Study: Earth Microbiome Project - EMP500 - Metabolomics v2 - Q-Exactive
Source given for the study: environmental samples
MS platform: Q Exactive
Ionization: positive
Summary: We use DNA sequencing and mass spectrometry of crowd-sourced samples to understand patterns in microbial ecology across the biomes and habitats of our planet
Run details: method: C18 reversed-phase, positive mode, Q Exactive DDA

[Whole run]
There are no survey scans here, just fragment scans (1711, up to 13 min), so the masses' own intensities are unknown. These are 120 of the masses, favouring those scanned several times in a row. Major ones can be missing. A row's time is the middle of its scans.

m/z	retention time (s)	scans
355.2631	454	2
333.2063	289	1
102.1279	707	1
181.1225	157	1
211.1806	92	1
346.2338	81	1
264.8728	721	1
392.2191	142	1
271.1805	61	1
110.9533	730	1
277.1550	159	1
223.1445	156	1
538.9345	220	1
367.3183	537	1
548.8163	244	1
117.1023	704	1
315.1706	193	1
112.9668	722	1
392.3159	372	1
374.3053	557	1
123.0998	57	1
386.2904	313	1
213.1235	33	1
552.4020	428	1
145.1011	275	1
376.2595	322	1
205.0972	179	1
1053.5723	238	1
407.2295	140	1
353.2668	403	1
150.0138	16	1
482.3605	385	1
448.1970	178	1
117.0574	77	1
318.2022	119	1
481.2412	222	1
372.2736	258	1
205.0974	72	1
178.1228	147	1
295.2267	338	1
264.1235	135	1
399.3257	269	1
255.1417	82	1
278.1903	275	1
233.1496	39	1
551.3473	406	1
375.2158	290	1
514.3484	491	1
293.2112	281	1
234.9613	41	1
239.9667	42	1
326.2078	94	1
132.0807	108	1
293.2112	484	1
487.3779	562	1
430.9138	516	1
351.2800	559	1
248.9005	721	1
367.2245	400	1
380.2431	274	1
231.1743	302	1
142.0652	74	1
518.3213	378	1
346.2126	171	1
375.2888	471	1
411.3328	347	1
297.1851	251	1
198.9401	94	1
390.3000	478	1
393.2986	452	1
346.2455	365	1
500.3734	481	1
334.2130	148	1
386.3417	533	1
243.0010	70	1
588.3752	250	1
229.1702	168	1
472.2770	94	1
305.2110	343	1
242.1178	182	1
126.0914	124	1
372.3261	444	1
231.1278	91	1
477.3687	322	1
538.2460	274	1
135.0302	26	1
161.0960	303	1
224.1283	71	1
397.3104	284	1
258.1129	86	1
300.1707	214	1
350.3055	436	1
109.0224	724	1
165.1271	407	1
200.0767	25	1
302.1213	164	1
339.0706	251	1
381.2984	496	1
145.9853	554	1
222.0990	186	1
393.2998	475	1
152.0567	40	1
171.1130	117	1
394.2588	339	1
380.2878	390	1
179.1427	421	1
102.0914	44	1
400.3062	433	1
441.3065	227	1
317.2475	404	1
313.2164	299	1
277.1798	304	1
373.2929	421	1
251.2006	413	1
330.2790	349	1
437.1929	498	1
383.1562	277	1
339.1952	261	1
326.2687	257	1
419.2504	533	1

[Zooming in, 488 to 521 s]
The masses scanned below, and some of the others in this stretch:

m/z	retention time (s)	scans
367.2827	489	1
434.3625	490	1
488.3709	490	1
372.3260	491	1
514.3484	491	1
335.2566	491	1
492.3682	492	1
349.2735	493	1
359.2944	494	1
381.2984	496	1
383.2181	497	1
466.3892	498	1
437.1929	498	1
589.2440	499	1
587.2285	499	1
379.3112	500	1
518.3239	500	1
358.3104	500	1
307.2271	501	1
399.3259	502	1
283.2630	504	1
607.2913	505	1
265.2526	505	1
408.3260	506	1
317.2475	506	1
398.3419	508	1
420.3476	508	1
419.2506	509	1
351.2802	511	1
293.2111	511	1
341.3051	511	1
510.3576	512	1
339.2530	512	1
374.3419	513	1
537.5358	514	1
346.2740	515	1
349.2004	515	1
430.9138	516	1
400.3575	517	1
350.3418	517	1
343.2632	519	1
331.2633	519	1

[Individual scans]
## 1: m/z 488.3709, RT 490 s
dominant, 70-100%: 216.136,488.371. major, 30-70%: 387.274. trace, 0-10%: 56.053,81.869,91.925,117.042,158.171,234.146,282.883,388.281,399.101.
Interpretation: Ion formula probably C28H51NNaO4+. Another ion of the same compound would help confirm this.
Peak assignments: 216.136 C12H19NNaO+; 234.146 C12H21NNaO2+; 387.274 C22H38NNaO3+•; 488.371 precursor

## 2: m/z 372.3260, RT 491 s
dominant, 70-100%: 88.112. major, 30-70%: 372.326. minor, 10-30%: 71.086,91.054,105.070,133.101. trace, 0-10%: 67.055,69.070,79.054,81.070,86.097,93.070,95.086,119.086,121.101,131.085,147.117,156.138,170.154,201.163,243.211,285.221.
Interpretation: The ion is C25H42NO+. Class: Fatty Acyls.
Chance of each structure: amylamine-C20:5, CCC=CCC=CCC=CCC=CCC=CCCCC(=O)NCCCCC as [M+H]+ 7%; CCCCCNC(=O)CCCC=CCC=CCC=CC=CC(O)CCCCC as [M+H-H2O]+ (in silico) 6%; other 87%
Peak assignments: 67.055 C5H7+; 69.070 C5H9+; 71.086 C5H11+; 79.054 C6H7+; 81.070 C6H9+; 86.097 C5H12N+; 88.112 C5H14N+; 91.054 C7H7+; 93.070 C7H9+; 95.086 C7H11+; 105.070 C8H9+; 119.086 C9H11+; 121.101 C9H13+; 131.085 C10H11+; 133.101 C10H13+; 147.117 C11H15+; 156.138 C9H18NO+; 170.154 C10H20NO+; 201.163 C15H21+; 243.211 C18H27+; 285.221 C20H29O+; 372.326 precursor

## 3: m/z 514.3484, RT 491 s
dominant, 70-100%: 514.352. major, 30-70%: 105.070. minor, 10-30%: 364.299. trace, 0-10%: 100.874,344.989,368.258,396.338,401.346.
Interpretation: Ion formula probably C29H49NNaO5+. Another ion of the same compound would help confirm this.
Peak assignments: 105.070 C8H9+; 364.299 C26H38N+; 396.338 C28H44O+•; 514.352 precursor

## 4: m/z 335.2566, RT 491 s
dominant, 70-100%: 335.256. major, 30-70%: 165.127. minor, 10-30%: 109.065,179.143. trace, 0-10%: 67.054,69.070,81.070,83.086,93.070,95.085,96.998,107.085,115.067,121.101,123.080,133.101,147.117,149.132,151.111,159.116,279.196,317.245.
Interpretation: Ion C21H35O3+, likely [M+H]+ of C21H34O3; structure open.
Peak assignments: 67.054 C5H7+; 69.070 C5H9+; 81.070 C6H9+; 83.086 C6H11+; 93.070 C7H9+; 95.085 C7H11+; 107.085 C8H11+; 109.065 C7H9O+; 121.101 C9H13+; 123.080 C8H11O+; 133.101 C10H13+; 147.117 C11H15+; 149.132 C11H17+; 151.111 C10H15O+; 159.116 C12H15+; 165.127 C11H17O+; 179.143 C12H19O+; 279.196 C17H27O3+; 335.256 precursor

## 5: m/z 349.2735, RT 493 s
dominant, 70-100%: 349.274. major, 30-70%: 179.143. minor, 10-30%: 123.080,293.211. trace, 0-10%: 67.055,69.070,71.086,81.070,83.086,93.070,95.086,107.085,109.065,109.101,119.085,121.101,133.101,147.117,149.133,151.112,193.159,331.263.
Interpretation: Ion C22H37O3+, likely [M+H]+ of C22H36O3; structure open.
Chance of each structure for C22H36O3 [M+H]+: 12,15-Epoxy-13,14-dimethyleicosa-10,12,14-trienoic acid, CCCCCc1oc(C=CCCCCCCCCC(=O)O)c(C)c1C 38%; other 62%
Peak assignments: 69.070 C5H9+; 81.070 C6H9+; 95.086 C7H11+; 107.085 C8H11+; 109.065 C7H9O+; 119.085 C9H11+; 121.101 C9H13+; 123.080 C8H11O+; 179.143 C12H19O+; 293.211 C18H29O3+; 331.263 C22H35O2+; 349.274 precursor

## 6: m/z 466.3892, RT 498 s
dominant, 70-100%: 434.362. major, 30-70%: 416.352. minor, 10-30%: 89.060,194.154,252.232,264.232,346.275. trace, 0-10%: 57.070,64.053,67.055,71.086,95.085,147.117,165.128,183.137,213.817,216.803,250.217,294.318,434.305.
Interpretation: Ion formula probably C28H52NO4+.
Peak assignments: 57.070 C4H9+; 67.055 C5H7+; 71.086 C5H11+; 95.085 C7H11+; 147.117 C11H15+; 165.128 C11H17O+; 183.137 C11H19O2+; 194.154 C12H20NO+; 250.217 C16H28NO+; 252.232 C16H30NO+; 264.232 C17H30NO+; 416.352 C27H46NO2+; 434.362 C27H48NO3+

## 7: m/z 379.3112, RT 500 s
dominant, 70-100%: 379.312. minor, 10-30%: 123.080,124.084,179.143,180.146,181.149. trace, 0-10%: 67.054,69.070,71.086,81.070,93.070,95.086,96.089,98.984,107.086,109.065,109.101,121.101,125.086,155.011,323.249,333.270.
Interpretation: Neutral losses: C2H6O to 333.270, C4H8 to 323.249. By mass alone: 123.080 C8H11O+, 121.101 C9H13+, 109.101 C8H13+, 109.065 C7H9O+, 107.086 C8H11+, 95.086 C7H11+, 93.070 C7H9+, 81.070 C6H9+, 71.086 C5H11+, 69.070 C5H9+, 67.054 C5H7+.

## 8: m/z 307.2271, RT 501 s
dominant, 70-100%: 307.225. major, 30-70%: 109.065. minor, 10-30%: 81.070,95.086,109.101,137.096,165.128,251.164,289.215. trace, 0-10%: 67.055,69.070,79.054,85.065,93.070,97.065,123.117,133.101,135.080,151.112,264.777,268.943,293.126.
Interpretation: The ion is C19H31O3+.
Peak assignments: 67.055 C5H7+; 69.070 C5H9+; 79.054 C6H7+; 81.070 C6H9+; 85.065 C5H9O+; 93.070 C7H9+; 95.086 C7H11+; 97.065 C6H9O+; 109.065 C7H9O+; 109.101 C8H13+; 123.117 C9H15+; 133.101 C10H13+; 135.080 C9H11O+; 137.096 C9H13O+; 151.112 C10H15O+; 165.128 C11H17O+; 251.164 C15H23O3+; 289.215 C19H29O2+; 307.225 precursor

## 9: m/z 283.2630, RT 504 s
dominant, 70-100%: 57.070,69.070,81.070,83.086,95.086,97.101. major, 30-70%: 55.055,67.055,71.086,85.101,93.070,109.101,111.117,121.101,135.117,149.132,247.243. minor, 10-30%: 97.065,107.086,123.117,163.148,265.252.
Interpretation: Ion C18H35O2+, likely [M+H]+ of C18H34O2; structure open.
Peak assignments: 55.055 C4H7+; 57.070 C4H9+; 67.055 C5H7+; 69.070 C5H9+; 71.086 C5H11+; 81.070 C6H9+; 83.086 C6H11+; 85.101 C6H13+; 93.070 C7H9+; 95.086 C7H11+; 97.065 C6H9O+; 97.101 C7H13+; 107.086 C8H11+; 109.101 C8H13+; 111.117 C8H15+; 121.101 C9H13+; 123.117 C9H15+; 135.117 C10H15+; 149.132 C11H17+; 247.243 C18H31+; 265.252 C18H33O+

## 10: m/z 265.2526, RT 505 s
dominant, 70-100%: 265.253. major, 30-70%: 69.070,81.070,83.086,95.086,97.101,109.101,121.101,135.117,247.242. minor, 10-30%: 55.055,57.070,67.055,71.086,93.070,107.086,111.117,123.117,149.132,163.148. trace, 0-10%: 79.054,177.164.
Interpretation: Elutes with scan 9, and together they fit one molecule, C18H34O2, as [M+H]+ there and [M+H-H2O]+ here. So this ion is probably C18H33O+.
Peak assignments: 55.055 C4H7+; 57.070 C4H9+; 67.055 C5H7+; 69.070 C5H9+; 71.086 C5H11+; 79.054 C6H7+; 81.070 C6H9+; 83.086 C6H11+; 93.070 C7H9+; 95.086 C7H11+; 97.101 C7H13+; 107.086 C8H11+; 109.101 C8H13+; 111.117 C8H15+; 121.101 C9H13+; 123.117 C9H15+; 135.117 C10H15+; 149.132 C11H17+; 163.148 C12H19+; 177.164 C13H21+; 247.242 C18H31+; 265.253 precursor

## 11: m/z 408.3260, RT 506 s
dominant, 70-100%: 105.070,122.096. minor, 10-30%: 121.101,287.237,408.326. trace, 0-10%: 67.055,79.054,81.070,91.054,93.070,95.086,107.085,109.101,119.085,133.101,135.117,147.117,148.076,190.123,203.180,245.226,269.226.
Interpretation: Ion C28H42NO+, likely [M+H]+ of C28H41NO; structure open. Class: Fatty Acyls.
Peak assignments: 67.055 C5H7+; 79.054 C6H7+; 81.070 C6H9+; 91.054 C7H7+; 93.070 C7H9+; 95.086 C7H11+; 105.070 C8H9+; 107.085 C8H11+; 109.101 C8H13+; 119.085 C9H11+; 121.101 C9H13+; 122.096 C8H12N+; 133.101 C10H13+; 135.117 C10H15+; 147.117 C11H15+; 148.076 C9H10NO+; 190.123 C12H16NO+; 203.180 C15H23+; 245.226 C18H29+; 269.226 C20H29+; 287.237 C20H31O+; 408.326 precursor

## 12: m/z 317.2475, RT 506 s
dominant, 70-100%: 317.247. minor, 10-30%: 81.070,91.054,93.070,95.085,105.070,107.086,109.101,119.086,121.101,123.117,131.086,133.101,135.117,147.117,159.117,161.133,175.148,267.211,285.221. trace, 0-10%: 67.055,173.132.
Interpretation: The ion is C21H33O2+.
Peak assignments: 67.055 C5H7+; 81.070 C6H9+; 91.054 C7H7+; 93.070 C7H9+; 95.085 C7H11+; 105.070 C8H9+; 107.086 C8H11+; 109.101 C8H13+; 119.086 C9H11+; 121.101 C9H13+; 123.117 C9H15+; 131.086 C10H11+; 133.101 C10H13+; 135.117 C10H15+; 147.117 C11H15+; 159.117 C12H15+; 161.133 C12H17+; 173.132 C13H17+; 175.148 C13H19+; 267.211 C20H27+; 285.221 C20H29O+; 317.247 precursor

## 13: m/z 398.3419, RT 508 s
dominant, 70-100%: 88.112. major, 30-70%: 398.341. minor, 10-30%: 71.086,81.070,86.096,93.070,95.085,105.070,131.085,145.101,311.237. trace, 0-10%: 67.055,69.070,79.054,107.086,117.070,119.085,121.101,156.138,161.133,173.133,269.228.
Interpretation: Tentative: *NCCCCC with * = one 22:6 acyl chain (C27H43NO, [M+H]+).
Peak assignments: 67.055 C5H7+; 69.070 C5H9+; 71.086 C5H11+; 79.054 C6H7+; 81.070 C6H9+; 86.096 C5H12N+; 88.112 C5H14N+; 93.070 C7H9+; 95.085 C7H11+; 105.070 C8H9+; 107.086 C8H11+; 117.070 C9H9+; 119.085 C9H11+; 121.101 C9H13+; 131.085 C10H11+; 145.101 C11H13+; 156.138 C9H18NO+; 161.133 C12H17+; 173.133 C13H17+; 398.341 precursor

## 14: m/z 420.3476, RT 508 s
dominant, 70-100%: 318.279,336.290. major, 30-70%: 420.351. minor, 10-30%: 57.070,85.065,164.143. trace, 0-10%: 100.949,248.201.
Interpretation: Ion C26H46NO3+, likely [M+H]+ of C26H45NO3; structure open.
Peak assignments: 57.070 C4H9+; 85.065 C5H9O+; 164.143 C11H18N+; 248.201 C16H26NO+; 318.279 C21H36NO+; 336.290 C21H38NO2+; 420.351 precursor

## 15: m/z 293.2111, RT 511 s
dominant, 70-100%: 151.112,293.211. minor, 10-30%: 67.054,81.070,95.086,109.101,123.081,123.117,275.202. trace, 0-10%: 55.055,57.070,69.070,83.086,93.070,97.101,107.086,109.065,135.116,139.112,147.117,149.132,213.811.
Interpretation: Ion formula probably C18H29O3+.
Peak assignments: 55.055 C4H7+; 57.070 C4H9+; 67.054 C5H7+; 69.070 C5H9+; 81.070 C6H9+; 83.086 C6H11+; 93.070 C7H9+; 95.086 C7H11+; 97.101 C7H13+; 107.086 C8H11+; 109.065 C7H9O+; 109.101 C8H13+; 123.081 C8H11O+; 123.117 C9H15+; 135.116 C10H15+; 139.112 C9H15O+; 147.117 C11H15+; 149.132 C11H17+; 151.112 C10H15O+; 293.211 precursor

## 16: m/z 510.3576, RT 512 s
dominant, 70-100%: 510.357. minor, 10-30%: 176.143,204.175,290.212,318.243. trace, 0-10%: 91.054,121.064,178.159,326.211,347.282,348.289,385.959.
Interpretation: Ion formula probably C32H48NO4+.
Chance of each structure for C32H49NO5 [M+H-H2O]+: COc1ccc(CNC(=O)CCC(C)C2CCC3C4C(O)CC5CC(O)CCC5(C)C4CC(O)C23C)cc1 9%; COc1ccccc1CNC(=O)CCC(C)C1CCC2C3C(O)CC4CC(O)CCC4(C)C3CC(O)C12C 3%; other 88%
Peak assignments: 91.054 C7H7+; 121.064 C8H9O+; 176.143 C12H18N+; 178.159 C12H20N+; 204.175 C14H22N+; 290.212 C18H28NO2+; 318.243 C20H32NO2+; 326.211 C21H28NO2+; 347.282 C22H37NO2+•; 348.289 C22H38NO2+; 510.357 precursor

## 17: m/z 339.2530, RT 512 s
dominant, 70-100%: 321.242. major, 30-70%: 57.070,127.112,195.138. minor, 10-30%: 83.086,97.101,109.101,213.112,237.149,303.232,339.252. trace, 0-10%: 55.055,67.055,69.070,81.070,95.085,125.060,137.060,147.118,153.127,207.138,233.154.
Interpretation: Ion C20H35O4+, likely [M+H]+ of C20H34O4; structure open.
Chance of each structure for C20H34O4 [M+H]+: CCCCCCCC(O)=C1C(=O)CC(CCCCCCC)OC1=O (in silico) 14%; CCCCCCCCCC(O)=C1C(=O)CC(CCCCC)OC1=O (in silico) 3%; other 83%
Peak assignments: 55.055 C4H7+; 57.070 C4H9+; 67.055 C5H7+; 69.070 C5H9+; 81.070 C6H9+; 83.086 C6H11+; 95.085 C7H11+; 97.101 C7H13+; 109.101 C8H13+; 125.060 C7H9O2+; 127.112 C8H15O+; 137.060 C8H9O2+; 147.118 C11H15+; 153.127 C10H17O+; 195.138 C12H19O2+; 207.138 C13H19O2+; 213.112 C11H17O4+; 237.149 C14H21O3+; 303.232 C20H31O2+; 321.242 C20H33O3+; 339.252 precursor

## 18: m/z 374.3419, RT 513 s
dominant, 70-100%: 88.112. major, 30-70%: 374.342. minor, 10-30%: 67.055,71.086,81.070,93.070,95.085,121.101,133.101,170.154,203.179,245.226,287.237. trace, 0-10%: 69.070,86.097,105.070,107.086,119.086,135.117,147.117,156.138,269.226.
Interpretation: Ion C25H44NO+, likely [M+H]+ of C25H43NO; structure open.
Chance of each structure for C25H43NO [M+H]+: CCCCC=CCC=CCC=CCC=CCCCCC(=O)NCCCCC (in silico) 17%; other 83%
Peak assignments: 67.055 C5H7+; 69.070 C5H9+; 71.086 C5H11+; 81.070 C6H9+; 86.097 C5H12N+; 88.112 C5H14N+; 93.070 C7H9+; 95.085 C7H11+; 105.070 C8H9+; 107.086 C8H11+; 119.086 C9H11+; 121.101 C9H13+; 133.101 C10H13+; 135.117 C10H15+; 147.117 C11H15+; 156.138 C9H18NO+; 170.154 C10H20NO+; 203.179 C15H23+; 245.226 C18H29+; 287.237 C20H31O+; 374.342 precursor

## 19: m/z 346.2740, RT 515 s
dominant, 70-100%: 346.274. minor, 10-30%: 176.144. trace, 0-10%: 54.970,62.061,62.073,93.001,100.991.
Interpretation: [M+H]+ of NAE 20:5, C22H35NO2 (rule-based lipid annotation). The chain is known only by its carbons and double bonds.
Peak assignments: 62.061 C2H8NO+; 176.144 C12H18N+; 346.274 precursor

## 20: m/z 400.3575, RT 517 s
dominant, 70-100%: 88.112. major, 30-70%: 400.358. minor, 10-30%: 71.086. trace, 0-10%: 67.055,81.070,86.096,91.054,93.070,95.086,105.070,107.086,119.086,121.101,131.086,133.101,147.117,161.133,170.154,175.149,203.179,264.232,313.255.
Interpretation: C27H45NO, [M+H]+: *NCCCCC with * = one 22:5 acyl chain or an isomer (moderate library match).
Peak assignments: 67.055 C5H7+; 71.086 C5H11+; 81.070 C6H9+; 86.096 C5H12N+; 88.112 C5H14N+; 91.054 C7H7+; 93.070 C7H9+; 95.086 C7H11+; 105.070 C8H9+; 107.086 C8H11+; 119.086 C9H11+; 121.101 C9H13+; 131.086 C10H11+; 133.101 C10H13+; 147.117 C11H15+; 161.133 C12H17+; 170.154 C10H20NO+; 175.149 C13H19+; 400.358 precursor

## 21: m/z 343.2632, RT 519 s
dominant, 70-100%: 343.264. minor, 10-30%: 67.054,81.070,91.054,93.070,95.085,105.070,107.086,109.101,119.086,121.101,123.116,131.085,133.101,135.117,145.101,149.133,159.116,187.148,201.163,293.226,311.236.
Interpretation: Ion formula probably C23H35O2+.
Peak assignments: 67.054 C5H7+; 81.070 C6H9+; 91.054 C7H7+; 93.070 C7H9+; 95.085 C7H11+; 105.070 C8H9+; 107.086 C8H11+; 109.101 C8H13+; 119.086 C9H11+; 121.101 C9H13+; 123.116 C9H15+; 131.085 C10H11+; 133.101 C10H13+; 135.117 C10H15+; 145.101 C11H13+; 149.133 C11H17+; 159.116 C12H15+; 187.148 C14H19+; 201.163 C15H21+; 293.226 C22H29+; 311.236 C22H31O+; 343.264 precursor

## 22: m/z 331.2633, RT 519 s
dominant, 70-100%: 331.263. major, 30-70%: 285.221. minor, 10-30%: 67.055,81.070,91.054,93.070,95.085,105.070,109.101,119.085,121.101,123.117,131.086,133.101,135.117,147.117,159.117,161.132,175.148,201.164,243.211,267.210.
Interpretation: The ion is C22H35O2+. Class: Fatty Acyls.
Peak assignments: 67.055 C5H7+; 81.070 C6H9+; 91.054 C7H7+; 93.070 C7H9+; 95.085 C7H11+; 105.070 C8H9+; 109.101 C8H13+; 119.085 C9H11+; 121.101 C9H13+; 123.117 C9H15+; 131.086 C10H11+; 133.101 C10H13+; 135.117 C10H15+; 147.117 C11H15+; 159.117 C12H15+; 161.132 C12H17+; 175.148 C13H19+; 201.164 C15H21+; 243.211 C18H27+; 267.210 C20H27+; 285.221 C20H29O+; 331.263 precursor

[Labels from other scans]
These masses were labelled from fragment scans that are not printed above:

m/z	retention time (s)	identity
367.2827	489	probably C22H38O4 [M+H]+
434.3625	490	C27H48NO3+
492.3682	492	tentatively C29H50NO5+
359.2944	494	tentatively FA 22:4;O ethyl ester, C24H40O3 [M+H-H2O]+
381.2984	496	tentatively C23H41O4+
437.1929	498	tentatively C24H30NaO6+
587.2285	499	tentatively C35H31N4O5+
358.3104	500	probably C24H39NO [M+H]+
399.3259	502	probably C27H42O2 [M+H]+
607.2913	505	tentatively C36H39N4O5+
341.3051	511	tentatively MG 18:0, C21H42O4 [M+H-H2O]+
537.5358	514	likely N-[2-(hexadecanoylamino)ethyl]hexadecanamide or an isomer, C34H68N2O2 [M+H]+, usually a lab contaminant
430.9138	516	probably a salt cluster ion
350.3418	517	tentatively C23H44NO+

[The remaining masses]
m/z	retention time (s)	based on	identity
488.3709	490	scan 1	tentatively C28H51NNaO4+
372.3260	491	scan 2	C25H42NO+
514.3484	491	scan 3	tentatively C29H49NNaO5+
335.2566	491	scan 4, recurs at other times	probably C21H34O3 [M+H]+ (perhaps background, or a peak's tail)
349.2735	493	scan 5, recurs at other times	probably C22H36O3 [M+H]+ (perhaps background, or a peak's tail)
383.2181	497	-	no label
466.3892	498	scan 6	tentatively C28H52NO4+
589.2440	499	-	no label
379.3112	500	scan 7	no label
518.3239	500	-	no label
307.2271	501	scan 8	C19H31O3+
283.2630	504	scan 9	probably C18H34O2 [M+H]+
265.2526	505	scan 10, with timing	probably [M+H-H2O]+ of the molecule that gives 283.2630 (C18H34O2)
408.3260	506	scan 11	probably C28H41NO [M+H]+
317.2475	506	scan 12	C21H33O2+
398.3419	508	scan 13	probably C27H43NO [M+H]+
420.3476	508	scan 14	probably C26H45NO3 [M+H]+
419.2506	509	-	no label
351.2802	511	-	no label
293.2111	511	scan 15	tentatively C18H29O3+
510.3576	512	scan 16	tentatively C32H48NO4+
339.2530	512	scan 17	probably C20H34O4 [M+H]+
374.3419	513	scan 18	probably C25H43NO [M+H]+
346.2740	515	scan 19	NAE 20:5, C22H35NO2 [M+H]+
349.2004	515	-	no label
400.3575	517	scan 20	probably C27H45NO [M+H]+
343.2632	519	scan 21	tentatively C23H35O2+
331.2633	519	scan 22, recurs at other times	C22H35O2+ (perhaps background, or a peak's tail)

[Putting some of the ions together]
- At 504 s, 2 masses probably come from one molecule, C18H34O2: 283.2630 [M+H]+ and 265.2526 [M+H-H2O]+.